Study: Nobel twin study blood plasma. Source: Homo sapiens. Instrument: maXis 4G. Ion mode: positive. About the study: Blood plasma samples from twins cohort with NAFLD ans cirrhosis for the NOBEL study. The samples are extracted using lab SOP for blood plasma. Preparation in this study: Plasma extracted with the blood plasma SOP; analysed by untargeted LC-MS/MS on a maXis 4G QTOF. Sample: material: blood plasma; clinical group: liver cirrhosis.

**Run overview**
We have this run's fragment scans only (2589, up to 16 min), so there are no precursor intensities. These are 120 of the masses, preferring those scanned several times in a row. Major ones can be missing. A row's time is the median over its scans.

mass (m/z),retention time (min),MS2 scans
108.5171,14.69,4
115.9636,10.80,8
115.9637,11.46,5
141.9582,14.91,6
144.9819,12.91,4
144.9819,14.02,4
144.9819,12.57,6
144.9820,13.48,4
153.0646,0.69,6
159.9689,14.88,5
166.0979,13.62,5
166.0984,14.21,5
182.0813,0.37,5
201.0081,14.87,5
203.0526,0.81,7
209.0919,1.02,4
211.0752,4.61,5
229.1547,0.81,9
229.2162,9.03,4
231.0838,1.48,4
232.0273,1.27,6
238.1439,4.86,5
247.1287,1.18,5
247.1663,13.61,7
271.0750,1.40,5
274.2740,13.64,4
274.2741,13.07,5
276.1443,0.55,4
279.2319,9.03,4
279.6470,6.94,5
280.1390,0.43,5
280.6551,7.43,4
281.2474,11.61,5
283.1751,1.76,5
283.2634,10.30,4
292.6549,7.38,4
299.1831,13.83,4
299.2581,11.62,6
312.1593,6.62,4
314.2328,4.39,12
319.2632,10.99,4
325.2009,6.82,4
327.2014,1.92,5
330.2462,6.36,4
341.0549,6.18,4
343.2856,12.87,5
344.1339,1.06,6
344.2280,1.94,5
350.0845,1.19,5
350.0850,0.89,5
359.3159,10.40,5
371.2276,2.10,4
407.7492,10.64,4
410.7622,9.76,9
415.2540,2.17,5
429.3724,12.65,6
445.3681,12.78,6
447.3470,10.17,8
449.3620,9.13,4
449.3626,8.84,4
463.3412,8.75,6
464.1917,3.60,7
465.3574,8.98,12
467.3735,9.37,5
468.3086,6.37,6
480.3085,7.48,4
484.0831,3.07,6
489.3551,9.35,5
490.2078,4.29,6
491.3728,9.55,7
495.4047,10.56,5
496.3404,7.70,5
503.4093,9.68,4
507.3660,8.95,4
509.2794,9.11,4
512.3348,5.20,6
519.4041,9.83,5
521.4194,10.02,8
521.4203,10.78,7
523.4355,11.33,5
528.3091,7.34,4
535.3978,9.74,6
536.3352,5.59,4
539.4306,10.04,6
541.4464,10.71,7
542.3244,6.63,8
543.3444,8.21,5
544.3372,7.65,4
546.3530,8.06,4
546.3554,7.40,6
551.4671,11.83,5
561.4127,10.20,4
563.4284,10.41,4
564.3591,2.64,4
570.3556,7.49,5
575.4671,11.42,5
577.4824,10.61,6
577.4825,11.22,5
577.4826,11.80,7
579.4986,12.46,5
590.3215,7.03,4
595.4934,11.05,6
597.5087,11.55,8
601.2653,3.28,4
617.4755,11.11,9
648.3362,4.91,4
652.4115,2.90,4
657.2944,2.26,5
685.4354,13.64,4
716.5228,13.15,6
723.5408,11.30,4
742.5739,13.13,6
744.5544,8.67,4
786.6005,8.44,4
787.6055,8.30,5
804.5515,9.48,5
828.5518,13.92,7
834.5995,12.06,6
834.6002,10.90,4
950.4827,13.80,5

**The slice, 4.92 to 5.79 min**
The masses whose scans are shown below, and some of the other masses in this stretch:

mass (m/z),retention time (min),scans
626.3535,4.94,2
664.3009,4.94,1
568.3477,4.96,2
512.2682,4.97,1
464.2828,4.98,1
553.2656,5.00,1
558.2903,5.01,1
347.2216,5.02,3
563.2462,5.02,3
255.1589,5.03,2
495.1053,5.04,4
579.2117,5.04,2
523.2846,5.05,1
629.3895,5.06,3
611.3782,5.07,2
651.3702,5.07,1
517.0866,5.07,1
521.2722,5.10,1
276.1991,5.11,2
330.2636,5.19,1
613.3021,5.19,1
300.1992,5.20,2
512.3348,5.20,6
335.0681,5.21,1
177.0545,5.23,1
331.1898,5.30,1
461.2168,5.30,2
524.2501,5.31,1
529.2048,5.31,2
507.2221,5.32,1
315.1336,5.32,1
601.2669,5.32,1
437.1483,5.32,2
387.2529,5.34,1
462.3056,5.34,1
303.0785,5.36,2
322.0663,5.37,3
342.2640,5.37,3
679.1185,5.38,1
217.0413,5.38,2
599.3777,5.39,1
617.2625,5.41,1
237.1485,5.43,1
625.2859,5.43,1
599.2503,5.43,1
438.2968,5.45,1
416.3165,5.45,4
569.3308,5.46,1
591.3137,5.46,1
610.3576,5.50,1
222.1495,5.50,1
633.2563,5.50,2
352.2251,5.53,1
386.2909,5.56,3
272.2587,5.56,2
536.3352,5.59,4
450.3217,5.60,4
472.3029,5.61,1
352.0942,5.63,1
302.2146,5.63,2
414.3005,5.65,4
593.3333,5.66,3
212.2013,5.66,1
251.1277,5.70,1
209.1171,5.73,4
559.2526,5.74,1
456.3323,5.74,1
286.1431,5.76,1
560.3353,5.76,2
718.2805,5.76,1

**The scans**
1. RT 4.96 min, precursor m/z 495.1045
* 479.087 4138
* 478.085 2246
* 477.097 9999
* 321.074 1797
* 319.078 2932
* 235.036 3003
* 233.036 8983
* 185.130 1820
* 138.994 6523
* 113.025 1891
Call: The ion is C23H24ClO10+. This scan alone may not settle the call.

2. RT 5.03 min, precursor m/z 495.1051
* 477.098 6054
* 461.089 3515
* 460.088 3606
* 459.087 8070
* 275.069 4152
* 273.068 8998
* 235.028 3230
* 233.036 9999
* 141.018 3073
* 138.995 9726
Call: Tentatively Fenofibryl glucuronide, CC(C)(Oc1ccc(C(=O)c2ccc(Cl)cc2)cc1)C(=O)OC1OC(C(=O)O)C(O)C(O)C1O or a related isomer (C23H23ClO10, [M+H]+).

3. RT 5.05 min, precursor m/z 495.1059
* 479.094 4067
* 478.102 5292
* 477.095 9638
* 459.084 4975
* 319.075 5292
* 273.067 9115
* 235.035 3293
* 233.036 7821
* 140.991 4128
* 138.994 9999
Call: Tentatively Fenofibryl glucuronide, CC(C)(Oc1ccc(C(=O)c2ccc(Cl)cc2)cc1)C(=O)OC1OC(C(=O)O)C(O)C(O)C1O or a related isomer (C23H23ClO10, [M+H]+). Estimated probability 0.52.
Structure candidates for C23H23ClO10 [M+H]+, most likely first:
0.47 Fenofibryl glucuronide, CC(C)(Oc1ccc(C(=O)c2ccc(Cl)cc2)cc1)C(=O)OC1OC(C(=O)O)C(O)C(O)C1O
0.07 CCC(Oc1ccc(C(=O)c2ccc(Cl)cc2)cc1)C(=O)OC1OC(C(=O)O)C(O)C(O)C1O
0.46 not listed
Fragment ions:
m/z 478.102 C23H23ClO9+•
m/z 477.095 C23H22ClO9+ (loss of H2O)
m/z 459.084 C23H20ClO8+ (loss of 2 H2O)
m/z 273.067 C16H14ClO2+
m/z 233.036 C13H10ClO2+
m/z 138.994 C7H4ClO+

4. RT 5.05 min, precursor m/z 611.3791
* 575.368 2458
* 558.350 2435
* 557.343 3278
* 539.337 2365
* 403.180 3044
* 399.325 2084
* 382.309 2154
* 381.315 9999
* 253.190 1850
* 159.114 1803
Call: The ion is C33H55O10+. This scan alone may not settle the call.

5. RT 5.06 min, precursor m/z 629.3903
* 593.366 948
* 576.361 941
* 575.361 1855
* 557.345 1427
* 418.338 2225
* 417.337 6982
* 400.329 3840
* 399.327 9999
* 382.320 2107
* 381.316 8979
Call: Ion formula probably C33H57O11+. This scan alone may not settle the call.

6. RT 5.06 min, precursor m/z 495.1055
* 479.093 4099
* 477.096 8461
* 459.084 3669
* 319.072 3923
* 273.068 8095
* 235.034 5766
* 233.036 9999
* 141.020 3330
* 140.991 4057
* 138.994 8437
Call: Mass differences fit 2 H2O to 459.084, C6H8O6 to 319.072. Formula: undetermined. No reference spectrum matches.

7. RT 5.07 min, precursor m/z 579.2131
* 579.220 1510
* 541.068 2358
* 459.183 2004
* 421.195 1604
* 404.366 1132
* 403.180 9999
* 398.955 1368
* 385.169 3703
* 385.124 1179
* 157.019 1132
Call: Mass differences fit C6H8O6 to 403.180. Formula: undetermined. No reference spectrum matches.

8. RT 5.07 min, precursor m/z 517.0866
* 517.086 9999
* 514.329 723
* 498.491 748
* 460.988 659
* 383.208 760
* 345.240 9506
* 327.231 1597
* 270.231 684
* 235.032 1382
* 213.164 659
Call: Elutes with scan 2, and together they fit one molecule, C23H23ClO10, as [M+H]+ there and [M+Na]+ here. So this ion is probably C23H23ClNaO10+.

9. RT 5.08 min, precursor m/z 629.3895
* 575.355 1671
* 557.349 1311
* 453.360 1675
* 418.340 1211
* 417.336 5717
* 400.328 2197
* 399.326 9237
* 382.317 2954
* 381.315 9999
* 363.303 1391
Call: Ion formula probably C33H57O11+. This scan alone may not settle the call.

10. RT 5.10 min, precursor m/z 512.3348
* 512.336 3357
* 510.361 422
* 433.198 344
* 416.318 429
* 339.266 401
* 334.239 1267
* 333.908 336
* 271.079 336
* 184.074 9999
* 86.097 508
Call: C24H51NO8P+; most likely C24H50NO8P as [M+H]+. No structure assigned. Estimated probability 0.82.
Fragment ions:
m/z 512.336 C24H51NO8P+ precursor
m/z 339.266 C17H40O4P+
m/z 184.074 C5H15NO4P+

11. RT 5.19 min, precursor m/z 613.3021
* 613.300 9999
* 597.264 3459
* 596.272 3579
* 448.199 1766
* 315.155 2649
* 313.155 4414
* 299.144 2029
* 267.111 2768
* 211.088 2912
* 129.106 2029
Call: Ion formula probably C35H41N4O6+. Estimated probability 0.83.
Structure candidates for C35H40N4O6 [M+H]+, most likely first:
0.38 C=CC1=C(C)C(=Cc2[nH]c(Cc3[nH]c(C=C4NC(=O)C(C)=C4C=C)c(C)c3CCC(=O)OC)c(CCC(=O)OC)c2C)NC1=O
0.06 C=CC1=C(C)C(=O)NC1=Cc1[nH]c(Cc2[nH]c(C=C3NC(=O)C(C)=C3C=C)c(C)c2CC(C)C(=O)O)c(CC(C)C(=O)O)c1C
0.05 C=CC1=C(C)C(=Cc2[nH]c(Cc3[nH]c(C=C4NC(=O)C(C=C)=C4C)c(C)c3CCC(=O)OC)c(CCC(=O)OC)c2C)NC1=O
0.51 not listed
Fragment ions:
m/z 613.300 C35H41N4O6+ precursor
m/z 596.272 C35H38N3O6+ (loss of NH3)
m/z 448.199 C26H28N2O5+•
m/z 315.155 C14H23N2O6+
m/z 313.155 C18H21N2O3+

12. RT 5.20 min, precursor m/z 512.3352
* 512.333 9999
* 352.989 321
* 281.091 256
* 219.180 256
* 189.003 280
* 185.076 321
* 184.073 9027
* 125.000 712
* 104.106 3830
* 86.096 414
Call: Tentatively the lipid LPC 16:0;O (C24H50NO8P, [M+H]+). Estimated probability 0.93.
Fragment ions:
m/z 512.333 C24H51NO8P+ precursor
m/z 184.073 C5H15NO4P+
m/z 125.000 C2H6O4P+
m/z 104.106 C5H14NO+
m/z 86.096 C5H12N+

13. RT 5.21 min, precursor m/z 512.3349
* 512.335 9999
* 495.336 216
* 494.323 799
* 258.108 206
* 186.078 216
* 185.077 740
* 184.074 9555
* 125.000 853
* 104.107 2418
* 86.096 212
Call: Tentatively the lipid LPC 16:0;O (C24H50NO8P, [M+H]+). Estimated probability 0.95.
Fragment ions:
m/z 512.335 C24H51NO8P+ precursor
m/z 494.323 C24H49NO7P+ (loss of H2O)
m/z 184.074 C5H15NO4P+
m/z 125.000 C2H6O4P+
m/z 104.107 C5H14NO+

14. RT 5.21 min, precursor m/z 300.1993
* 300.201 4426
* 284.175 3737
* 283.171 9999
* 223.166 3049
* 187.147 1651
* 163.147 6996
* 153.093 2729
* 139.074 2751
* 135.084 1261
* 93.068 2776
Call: Ion formula probably C16H30NO2S+. Estimated probability 0.81.
Fragment ions:
m/z 300.201 C16H30NO2S+ precursor
m/z 283.171 C16H27O2S+ (loss of NH3)
m/z 187.147 C14H19+
m/z 163.147 C12H19+
m/z 135.084 C6H15OS+

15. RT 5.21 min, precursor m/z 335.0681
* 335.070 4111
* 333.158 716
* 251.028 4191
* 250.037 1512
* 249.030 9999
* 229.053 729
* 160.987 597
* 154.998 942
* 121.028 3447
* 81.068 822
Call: Ion formula probably C17H16ClO5+.

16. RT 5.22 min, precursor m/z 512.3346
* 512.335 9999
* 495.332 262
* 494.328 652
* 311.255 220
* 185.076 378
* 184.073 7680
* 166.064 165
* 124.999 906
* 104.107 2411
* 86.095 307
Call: Tentatively the lipid LPC 16:0;O (C24H50NO8P, [M+H]+). Estimated probability 0.97.
Fragment ions:
m/z 512.335 C24H51NO8P+ precursor
m/z 184.073 C5H15NO4P+
m/z 124.999 C2H6O4P+
m/z 104.107 C5H14NO+

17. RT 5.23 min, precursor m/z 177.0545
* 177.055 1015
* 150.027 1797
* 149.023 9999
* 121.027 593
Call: [M+H-H2O]+ of C10H10O4: Monoethyl phthalate, CCOC(=O)c1ccccc1C(=O)O, or an isomer much like it. Estimated probability 0.93.
Structure candidates for C10H10O4 [M+H-H2O]+, most likely first:
0.45 Monoethyl phthalate, CCOC(=O)c1ccccc1C(=O)O
0.55 not listed
Fragment ions:
m/z 177.055 C10H9O3+ precursor
m/z 149.023 C8H5O3+ (loss of C2H4)
m/z 121.027 C7H5O2+ (loss of C3H4O)

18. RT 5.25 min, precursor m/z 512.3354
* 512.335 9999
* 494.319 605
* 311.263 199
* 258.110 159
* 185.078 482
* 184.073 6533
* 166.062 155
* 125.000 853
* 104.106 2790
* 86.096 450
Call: Tentatively the lipid LPC 16:0;O (C24H50NO8P, [M+H]+). Estimated probability 0.96.
Fragment ions:
m/z 512.335 C24H51NO8P+ precursor
m/z 184.073 C5H15NO4P+
m/z 125.000 C2H6O4P+
m/z 104.106 C5H14NO+
m/z 86.096 C5H12N+

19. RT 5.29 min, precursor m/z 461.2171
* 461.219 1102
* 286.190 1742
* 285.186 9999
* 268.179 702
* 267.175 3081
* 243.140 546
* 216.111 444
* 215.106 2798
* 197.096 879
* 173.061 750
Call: The ion is C25H33O8+. This scan alone may not settle the call.

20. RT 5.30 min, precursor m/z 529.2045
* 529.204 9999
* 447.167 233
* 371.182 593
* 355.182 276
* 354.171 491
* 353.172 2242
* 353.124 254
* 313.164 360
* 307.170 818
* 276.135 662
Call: The ion is C26H34NaO10+. Estimated probability 0.97.
Fragment ions:
m/z 529.204 C26H34NaO10+ precursor
m/z 371.182 C20H28NaO5+
m/z 353.172 C20H26NaO4+
m/z 313.164 C16H25O6+
m/z 276.135 C16H20O4+•

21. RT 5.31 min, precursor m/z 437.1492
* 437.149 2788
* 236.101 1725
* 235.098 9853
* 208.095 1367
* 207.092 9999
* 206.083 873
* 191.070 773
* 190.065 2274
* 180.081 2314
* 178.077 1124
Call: Putatively Losartan carboxylic acid (C22H21ClN6O2, [M+H]+): CCCCc1nc(Cl)c(C(=O)O)n1Cc1ccc(-c2ccccc2-c2nn[nH]n2)cc1 A positional isomer or stereoisomer could give the same spectrum.
Fragment ions:
m/z 437.149 C22H22ClN6O2+ precursor
m/z 235.098 C13H16ClN2+
m/z 207.092 C14H11N2+
m/z 190.065 C14H8N+
m/z 180.081 C13H10N+
m/z 178.077 C14H10+•

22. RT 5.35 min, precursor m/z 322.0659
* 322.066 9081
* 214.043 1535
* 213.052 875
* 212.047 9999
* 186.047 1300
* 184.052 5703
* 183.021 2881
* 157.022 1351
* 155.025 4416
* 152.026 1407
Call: Neutral formula C16H16ClNO2S ([M+H]+); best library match Clopidogrel, SMILES COC(=O)C(c1ccccc1Cl)N1CCc2sccc2C1. Regioisomers cannot be ruled out by MS2.
Fragment ions:
m/z 322.066 C16H17ClNO2S+ precursor
m/z 212.047 C10H11ClNO2+
m/z 184.052 C9H11ClNO+
m/z 155.025 C8H8ClO+
m/z 152.026 C8H7ClN+

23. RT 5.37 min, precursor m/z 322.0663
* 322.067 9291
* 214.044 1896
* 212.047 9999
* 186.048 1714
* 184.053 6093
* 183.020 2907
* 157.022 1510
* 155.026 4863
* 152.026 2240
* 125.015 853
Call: [M+H]+ of Clopidogrel (C16H16ClNO2S); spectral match. COC(=O)C(c1ccccc1Cl)N1CCc2sccc2C1.
Fragment ions:
m/z 322.067 C16H17ClNO2S+ precursor
m/z 214.044 C10H13ClNS+
m/z 212.047 C10H11ClNO2+
m/z 184.053 C9H11ClNO+
m/z 183.020 C9H8ClO2+ (*C(C(=O)OC)c1ccccc1Cl)
m/z 155.026 C8H8ClO+
m/z 152.026 C8H7ClN+
m/z 125.015 C7H6Cl+ chlorobenzyl

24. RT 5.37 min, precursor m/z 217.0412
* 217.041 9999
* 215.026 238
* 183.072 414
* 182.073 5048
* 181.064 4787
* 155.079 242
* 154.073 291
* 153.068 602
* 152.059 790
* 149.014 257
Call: Ion formula probably C13H10ClO+. This scan alone may not settle the call. Estimated probability 0.78.
Fragment ions:
m/z 217.041 C13H10ClO+ precursor
m/z 182.073 C13H10O+•
m/z 181.064 C13H9O+ (loss of HCl)

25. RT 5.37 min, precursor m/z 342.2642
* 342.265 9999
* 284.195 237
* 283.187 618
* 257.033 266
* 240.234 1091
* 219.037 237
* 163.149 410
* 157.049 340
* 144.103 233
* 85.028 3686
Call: The ion is C19H36NO4+. This scan alone may not settle the call. Estimated probability 0.97.
Fragment ions:
m/z 342.265 C19H36NO4+ precursor
m/z 157.049 C7H9O4+
m/z 85.028 C4H5O2+

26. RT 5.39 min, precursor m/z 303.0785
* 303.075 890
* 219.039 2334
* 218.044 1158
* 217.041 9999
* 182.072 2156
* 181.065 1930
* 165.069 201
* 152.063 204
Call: Ion formula probably C17H16ClO3+. Estimated probability 0.77.
Fragment ions:
m/z 303.075 C17H16ClO3+ precursor
m/z 217.041 C13H10ClO+ (loss of C4H6O2)
m/z 182.072 C13H10O+•
m/z 181.065 C13H9O+

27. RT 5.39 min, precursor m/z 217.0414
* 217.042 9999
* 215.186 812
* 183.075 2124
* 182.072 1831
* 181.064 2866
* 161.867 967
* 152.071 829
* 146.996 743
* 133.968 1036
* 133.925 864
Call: C13H10ClO+; most likely C13H9ClO as [M+H]+. No structure assigned.

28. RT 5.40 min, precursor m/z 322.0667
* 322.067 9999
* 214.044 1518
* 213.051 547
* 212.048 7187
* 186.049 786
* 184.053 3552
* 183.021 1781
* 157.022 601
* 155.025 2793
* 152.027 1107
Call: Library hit: Clopidogrel; C16H16ClNO2S; [M+H]+; c12sccc1CN(C(C(=O)OC)c1ccccc1Cl)CC2. Regioisomers cannot be ruled out by MS2.
Fragment ions:
m/z 322.067 C16H17ClNO2S+ precursor
m/z 214.044 C10H13ClNS+
m/z 212.048 C10H11ClNO2+
m/z 186.049 C12H10S+•
m/z 184.053 C9H11ClNO+
m/z 183.021 C9H8ClO2+ (*C(C(=O)OC)c1ccccc1Cl)
m/z 155.025 C8H8ClO+
m/z 152.027 C8H7ClN+

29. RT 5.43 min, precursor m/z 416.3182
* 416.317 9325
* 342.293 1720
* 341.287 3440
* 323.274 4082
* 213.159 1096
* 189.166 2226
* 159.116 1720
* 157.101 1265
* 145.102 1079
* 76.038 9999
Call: Fragments with one fitting formula: 159.116 C12H15+, 157.101 C12H13+. Formula: undetermined. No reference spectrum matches.

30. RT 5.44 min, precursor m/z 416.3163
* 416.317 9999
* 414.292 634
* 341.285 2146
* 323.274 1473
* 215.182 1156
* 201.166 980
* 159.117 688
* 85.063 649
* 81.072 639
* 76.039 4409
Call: The ion is C26H42NO3+.

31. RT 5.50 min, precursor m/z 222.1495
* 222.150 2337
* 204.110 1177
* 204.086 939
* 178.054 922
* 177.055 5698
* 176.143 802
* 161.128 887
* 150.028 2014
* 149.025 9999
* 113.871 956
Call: Formula: undetermined. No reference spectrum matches.

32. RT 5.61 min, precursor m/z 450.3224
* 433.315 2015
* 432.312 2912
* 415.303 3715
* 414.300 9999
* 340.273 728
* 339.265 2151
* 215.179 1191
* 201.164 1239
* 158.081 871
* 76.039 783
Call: [M+H]+ of C26H43NO5: Glycoursodeoxycholic acid, CC(CCC(=O)NCC(=O)O)C1CCC2C3C(O)CC4CC(O)CCC4(C)C3CCC12C, or an isomer much like it. Estimated probability 0.95.
Fragment ions:
m/z 414.300 C26H40NO3+ (loss of 2 H2O)
m/z 215.179 C16H23+
m/z 201.164 C15H21+
m/z 158.081 C7H12NO3+
m/z 76.039 C2H6NO2+

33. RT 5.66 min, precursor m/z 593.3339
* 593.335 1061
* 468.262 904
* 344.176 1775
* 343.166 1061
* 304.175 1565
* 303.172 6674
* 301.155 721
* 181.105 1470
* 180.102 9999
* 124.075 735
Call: C33H45N4O6+; most likely C33H44N4O6 as [M+H]+. No structure assigned. Estimated probability 0.94. Class: Tetrapyrroles and derivatives.
Structure candidates for C33H44N4O6 [M+H]+, most likely first:
0.47 Urobilinogen, CCC1=C(C)C(Cc2[nH]c(Cc3[nH]c(CC4NC(=O)C(C)=C4CC)c(C)c3CCC(=O)O)c(CCC(=O)O)c2C)NC1=O
0.14 CCC1=C(C)C(Cc2[nH]c(Cc3[nH]c(CC4NC(=O)C(CC)=C4C)c(C)c3CCC(=O)O)c(CCC(=O)O)c2C)NC1=O
0.39 not listed
Fragment ions:
m/z 593.335 C33H45N4O6+ precursor
m/z 344.176 C24H24O2+•
m/z 303.172 C20H21N3+•
m/z 301.155 C17H21N2O3+
m/z 180.102 C10H14NO2+
m/z 124.075 C7H10NO+

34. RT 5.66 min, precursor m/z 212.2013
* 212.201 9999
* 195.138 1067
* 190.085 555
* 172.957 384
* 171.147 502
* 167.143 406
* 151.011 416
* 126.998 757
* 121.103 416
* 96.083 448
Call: Ion formula probably C13H26NO+. This scan alone may not settle the call.

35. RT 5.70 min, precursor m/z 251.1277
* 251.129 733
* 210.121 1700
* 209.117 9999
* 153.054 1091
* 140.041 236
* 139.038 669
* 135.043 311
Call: The ion is C14H19O4+. Estimated probability 1.00.
Structure candidates, most likely first:
0.12 CCCCCc1oc(CCC(=O)O)c(C(=O)O)c1C as [M+H-H2O]+
0.10 (7-methoxy-2,2-dimethyl-3,4-dihydrochromen-6-yl) acetate, COc1cc2c(cc1OC(C)=O)CCC(C)(C)O2 as [M+H]+
0.78 not listed
Fragment ions:
m/z 251.129 C14H19O4+ precursor
m/z 209.117 C12H17O3+ (loss of C2H2O)
m/z 153.054 C8H9O3+ (loss of C6H10O)
m/z 139.038 C7H7O3+

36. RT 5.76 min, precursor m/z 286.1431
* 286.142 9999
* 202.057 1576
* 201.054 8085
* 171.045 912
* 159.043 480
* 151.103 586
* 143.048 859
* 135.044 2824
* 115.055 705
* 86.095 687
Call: The ion is C17H20NO3+. Estimated probability 1.00.
Fragment ions:
m/z 286.142 C17H20NO3+ precursor
m/z 201.054 C12H9O3+ (loss of C5H11N)
m/z 171.045 C11H7O2+
m/z 159.043 C10H7O2+
m/z 143.048 C10H7O+
m/z 135.044 C8H7O2+
m/z 115.055 C9H7+
m/z 86.095 C5H12N+

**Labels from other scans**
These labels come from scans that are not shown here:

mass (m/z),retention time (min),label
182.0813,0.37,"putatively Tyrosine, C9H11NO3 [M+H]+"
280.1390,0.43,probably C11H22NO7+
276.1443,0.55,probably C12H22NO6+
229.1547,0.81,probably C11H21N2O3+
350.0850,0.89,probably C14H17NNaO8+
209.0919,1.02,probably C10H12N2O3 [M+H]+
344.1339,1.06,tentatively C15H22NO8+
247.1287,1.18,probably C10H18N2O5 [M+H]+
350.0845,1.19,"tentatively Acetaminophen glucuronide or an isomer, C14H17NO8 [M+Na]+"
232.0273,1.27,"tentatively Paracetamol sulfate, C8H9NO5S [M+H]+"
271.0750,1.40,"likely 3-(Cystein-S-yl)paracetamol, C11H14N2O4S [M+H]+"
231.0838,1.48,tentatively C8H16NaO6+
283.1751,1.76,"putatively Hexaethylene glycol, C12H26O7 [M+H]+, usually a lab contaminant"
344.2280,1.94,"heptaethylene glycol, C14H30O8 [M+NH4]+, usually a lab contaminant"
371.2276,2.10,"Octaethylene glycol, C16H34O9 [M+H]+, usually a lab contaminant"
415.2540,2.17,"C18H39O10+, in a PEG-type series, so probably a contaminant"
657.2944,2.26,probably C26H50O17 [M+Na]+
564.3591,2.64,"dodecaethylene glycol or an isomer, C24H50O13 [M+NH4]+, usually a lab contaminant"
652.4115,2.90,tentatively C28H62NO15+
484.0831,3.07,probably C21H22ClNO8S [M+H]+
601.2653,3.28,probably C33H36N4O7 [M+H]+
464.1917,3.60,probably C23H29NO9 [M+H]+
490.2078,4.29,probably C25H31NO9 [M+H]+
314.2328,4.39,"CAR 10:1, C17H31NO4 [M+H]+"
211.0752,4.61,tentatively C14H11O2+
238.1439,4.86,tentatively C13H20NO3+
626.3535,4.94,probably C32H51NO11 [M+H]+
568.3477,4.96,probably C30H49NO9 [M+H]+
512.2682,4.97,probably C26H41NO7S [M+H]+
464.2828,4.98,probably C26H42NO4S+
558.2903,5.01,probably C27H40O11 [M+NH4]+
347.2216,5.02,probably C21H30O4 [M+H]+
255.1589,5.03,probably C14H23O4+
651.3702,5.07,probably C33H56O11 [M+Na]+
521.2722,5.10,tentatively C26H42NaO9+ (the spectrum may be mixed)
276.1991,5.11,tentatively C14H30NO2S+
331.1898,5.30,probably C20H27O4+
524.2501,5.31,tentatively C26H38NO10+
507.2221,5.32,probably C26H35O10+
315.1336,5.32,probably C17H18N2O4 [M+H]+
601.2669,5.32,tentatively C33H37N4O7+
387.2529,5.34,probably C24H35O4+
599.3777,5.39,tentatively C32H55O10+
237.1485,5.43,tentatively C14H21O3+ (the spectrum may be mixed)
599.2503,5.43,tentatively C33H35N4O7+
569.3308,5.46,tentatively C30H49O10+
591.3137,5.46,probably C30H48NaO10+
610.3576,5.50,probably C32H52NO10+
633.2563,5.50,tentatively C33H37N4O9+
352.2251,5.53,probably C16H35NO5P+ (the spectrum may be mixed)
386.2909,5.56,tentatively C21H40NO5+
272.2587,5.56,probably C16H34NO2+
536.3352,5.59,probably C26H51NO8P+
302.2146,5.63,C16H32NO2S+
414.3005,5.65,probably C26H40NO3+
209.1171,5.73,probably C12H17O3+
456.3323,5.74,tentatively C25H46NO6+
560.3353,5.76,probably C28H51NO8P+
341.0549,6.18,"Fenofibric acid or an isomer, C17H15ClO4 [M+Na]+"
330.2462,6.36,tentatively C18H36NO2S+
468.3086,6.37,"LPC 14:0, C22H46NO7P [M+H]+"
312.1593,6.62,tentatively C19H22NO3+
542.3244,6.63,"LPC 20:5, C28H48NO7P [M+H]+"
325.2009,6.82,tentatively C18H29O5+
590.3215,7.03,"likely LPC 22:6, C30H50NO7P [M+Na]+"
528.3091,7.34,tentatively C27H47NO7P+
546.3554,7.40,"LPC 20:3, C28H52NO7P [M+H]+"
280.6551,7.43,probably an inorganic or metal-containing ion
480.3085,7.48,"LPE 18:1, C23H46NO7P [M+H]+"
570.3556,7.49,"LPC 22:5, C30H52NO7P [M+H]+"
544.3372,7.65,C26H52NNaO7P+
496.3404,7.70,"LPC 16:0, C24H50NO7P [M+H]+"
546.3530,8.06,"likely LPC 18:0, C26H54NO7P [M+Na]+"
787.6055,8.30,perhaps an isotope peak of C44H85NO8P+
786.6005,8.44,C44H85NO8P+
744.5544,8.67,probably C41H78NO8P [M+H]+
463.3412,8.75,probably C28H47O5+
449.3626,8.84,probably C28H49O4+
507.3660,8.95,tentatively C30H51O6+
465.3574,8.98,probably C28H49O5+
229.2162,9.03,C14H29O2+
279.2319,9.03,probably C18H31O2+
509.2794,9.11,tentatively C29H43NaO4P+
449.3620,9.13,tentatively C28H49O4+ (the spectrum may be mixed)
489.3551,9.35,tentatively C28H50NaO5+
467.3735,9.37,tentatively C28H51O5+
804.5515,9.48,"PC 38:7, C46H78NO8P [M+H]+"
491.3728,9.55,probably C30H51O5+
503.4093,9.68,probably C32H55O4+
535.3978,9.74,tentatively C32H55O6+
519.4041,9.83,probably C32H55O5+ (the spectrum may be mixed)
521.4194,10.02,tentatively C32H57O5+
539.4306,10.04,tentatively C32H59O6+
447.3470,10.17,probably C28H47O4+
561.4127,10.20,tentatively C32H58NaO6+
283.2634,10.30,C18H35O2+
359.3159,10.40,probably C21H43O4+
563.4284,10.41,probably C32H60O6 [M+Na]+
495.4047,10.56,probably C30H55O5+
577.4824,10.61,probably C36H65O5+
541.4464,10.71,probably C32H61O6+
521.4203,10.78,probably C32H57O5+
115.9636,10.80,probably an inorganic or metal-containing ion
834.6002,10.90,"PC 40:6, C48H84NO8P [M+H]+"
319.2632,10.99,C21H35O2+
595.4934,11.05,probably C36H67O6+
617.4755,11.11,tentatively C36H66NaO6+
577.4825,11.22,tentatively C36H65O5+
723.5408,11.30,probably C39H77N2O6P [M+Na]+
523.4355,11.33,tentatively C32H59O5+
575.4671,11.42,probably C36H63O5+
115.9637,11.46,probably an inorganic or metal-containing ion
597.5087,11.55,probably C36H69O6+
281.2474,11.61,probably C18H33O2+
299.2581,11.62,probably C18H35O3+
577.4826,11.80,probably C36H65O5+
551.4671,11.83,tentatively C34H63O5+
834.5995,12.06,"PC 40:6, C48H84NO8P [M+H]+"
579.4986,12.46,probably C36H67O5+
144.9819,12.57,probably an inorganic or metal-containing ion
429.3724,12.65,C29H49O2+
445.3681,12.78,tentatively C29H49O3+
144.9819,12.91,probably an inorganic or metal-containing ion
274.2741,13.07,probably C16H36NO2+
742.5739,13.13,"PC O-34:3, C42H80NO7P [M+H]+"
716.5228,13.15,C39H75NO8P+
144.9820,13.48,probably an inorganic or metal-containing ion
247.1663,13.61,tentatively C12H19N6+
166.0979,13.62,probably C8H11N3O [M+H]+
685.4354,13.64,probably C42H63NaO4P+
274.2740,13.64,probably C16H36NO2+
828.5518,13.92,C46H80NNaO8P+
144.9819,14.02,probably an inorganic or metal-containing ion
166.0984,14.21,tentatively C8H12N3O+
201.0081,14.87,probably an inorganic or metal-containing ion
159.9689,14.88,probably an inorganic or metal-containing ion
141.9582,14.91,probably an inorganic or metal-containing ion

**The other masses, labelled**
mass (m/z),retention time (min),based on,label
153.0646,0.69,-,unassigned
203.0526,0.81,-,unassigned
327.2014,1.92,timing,"probably [M+H]+ of the molecule that gives 344.2280 (heptaethylene glycol), usually a lab contaminant"
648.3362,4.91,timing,probably [M+Na]+ of the molecule that gives 626.3535 (C32H51NO11)
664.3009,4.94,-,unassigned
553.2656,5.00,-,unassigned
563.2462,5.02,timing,probably [M+Na]+ of the molecule that gives 558.2903 (C27H40O11)
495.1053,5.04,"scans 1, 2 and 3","tentatively Fenofibryl glucuronide or an isomer, C23H23ClO10 [M+H]+"
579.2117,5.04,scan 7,unassigned
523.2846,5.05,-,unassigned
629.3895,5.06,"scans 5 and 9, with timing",probably [M+H]+ of the molecule that gives 651.3702 (C33H56O11)
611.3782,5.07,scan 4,probably C33H55O10+
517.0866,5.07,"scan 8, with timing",probably [M+Na]+ of the molecule that gives 495.1053 (tentatively Fenofibryl glucuronide or an isomer)
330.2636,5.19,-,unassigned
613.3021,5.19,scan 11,tentatively C35H41N4O6+
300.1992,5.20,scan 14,tentatively C16H30NO2S+
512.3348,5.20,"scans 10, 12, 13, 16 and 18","tentatively LPC 16:0;O, C24H50NO8P [M+H]+"
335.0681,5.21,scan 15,tentatively C17H16ClO5+
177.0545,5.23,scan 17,"Monoethyl phthalate or an isomer, C10H10O4 [M+H-H2O]+, usually a lab contaminant"
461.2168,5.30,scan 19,probably C25H33O8+
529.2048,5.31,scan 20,C26H34NaO10+
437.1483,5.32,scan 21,"putatively Losartan carboxylic acid, C22H21ClN6O2 [M+H]+"
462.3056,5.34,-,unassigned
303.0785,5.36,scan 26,tentatively C17H16ClO3+
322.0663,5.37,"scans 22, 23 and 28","putatively Clopidogrel, C16H16ClNO2S [M+H]+"
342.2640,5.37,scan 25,probably C19H36NO4+
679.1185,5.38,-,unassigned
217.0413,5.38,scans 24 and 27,probably C13H9ClO [M+H]+
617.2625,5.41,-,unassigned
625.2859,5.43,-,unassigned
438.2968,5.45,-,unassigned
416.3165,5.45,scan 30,probably C26H42NO3+
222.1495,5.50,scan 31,unassigned
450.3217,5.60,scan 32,"Glycoursodeoxycholic acid or an isomer, C26H43NO5 [M+H]+"
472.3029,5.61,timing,probably [M+Na]+ of the molecule that gives 450.3217 (Glycoursodeoxycholic acid or an isomer)
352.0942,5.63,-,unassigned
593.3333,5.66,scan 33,probably C33H44N4O6 [M+H]+
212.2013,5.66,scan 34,tentatively C13H26NO+
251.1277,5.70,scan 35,C14H19O4+
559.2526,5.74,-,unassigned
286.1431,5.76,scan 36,C17H20NO3+
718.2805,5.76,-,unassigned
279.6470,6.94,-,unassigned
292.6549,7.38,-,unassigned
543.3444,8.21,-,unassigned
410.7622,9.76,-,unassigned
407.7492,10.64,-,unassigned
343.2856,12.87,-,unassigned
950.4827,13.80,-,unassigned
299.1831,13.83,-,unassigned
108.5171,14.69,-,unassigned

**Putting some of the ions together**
- At 1.94 min, 2 masses probably come from one molecule, heptaethylene glycol (C14H30O8), usually a lab contaminant: 344.2280 [M+NH4]+ and 327.2014 [M+H]+.
- At 4.94 min, 2 masses probably come from one molecule, C32H51NO11: 626.3535 [M+H]+ and 648.3362 [M+Na]+.
- At 5.01 min, 2 masses probably come from one molecule, C27H40O11: 558.2903 [M+NH4]+ and 563.2462 [M+Na]+.
- At 5.04 min, 2 masses probably come from one molecule, tentatively Fenofibryl glucuronide or an isomer (C23H23ClO10): 495.1053 [M+H]+ and 517.0866 [M+Na]+.
- At 5.07 min, 2 masses probably come from one molecule, C33H56O11: 651.3702 [M+Na]+ and 629.3895 [M+H]+.
- At 5.60 min, 2 masses probably come from one molecule, Glycoursodeoxycholic acid or an isomer (C26H43NO5): 450.3217 [M+H]+ and 472.3029 [M+Na]+.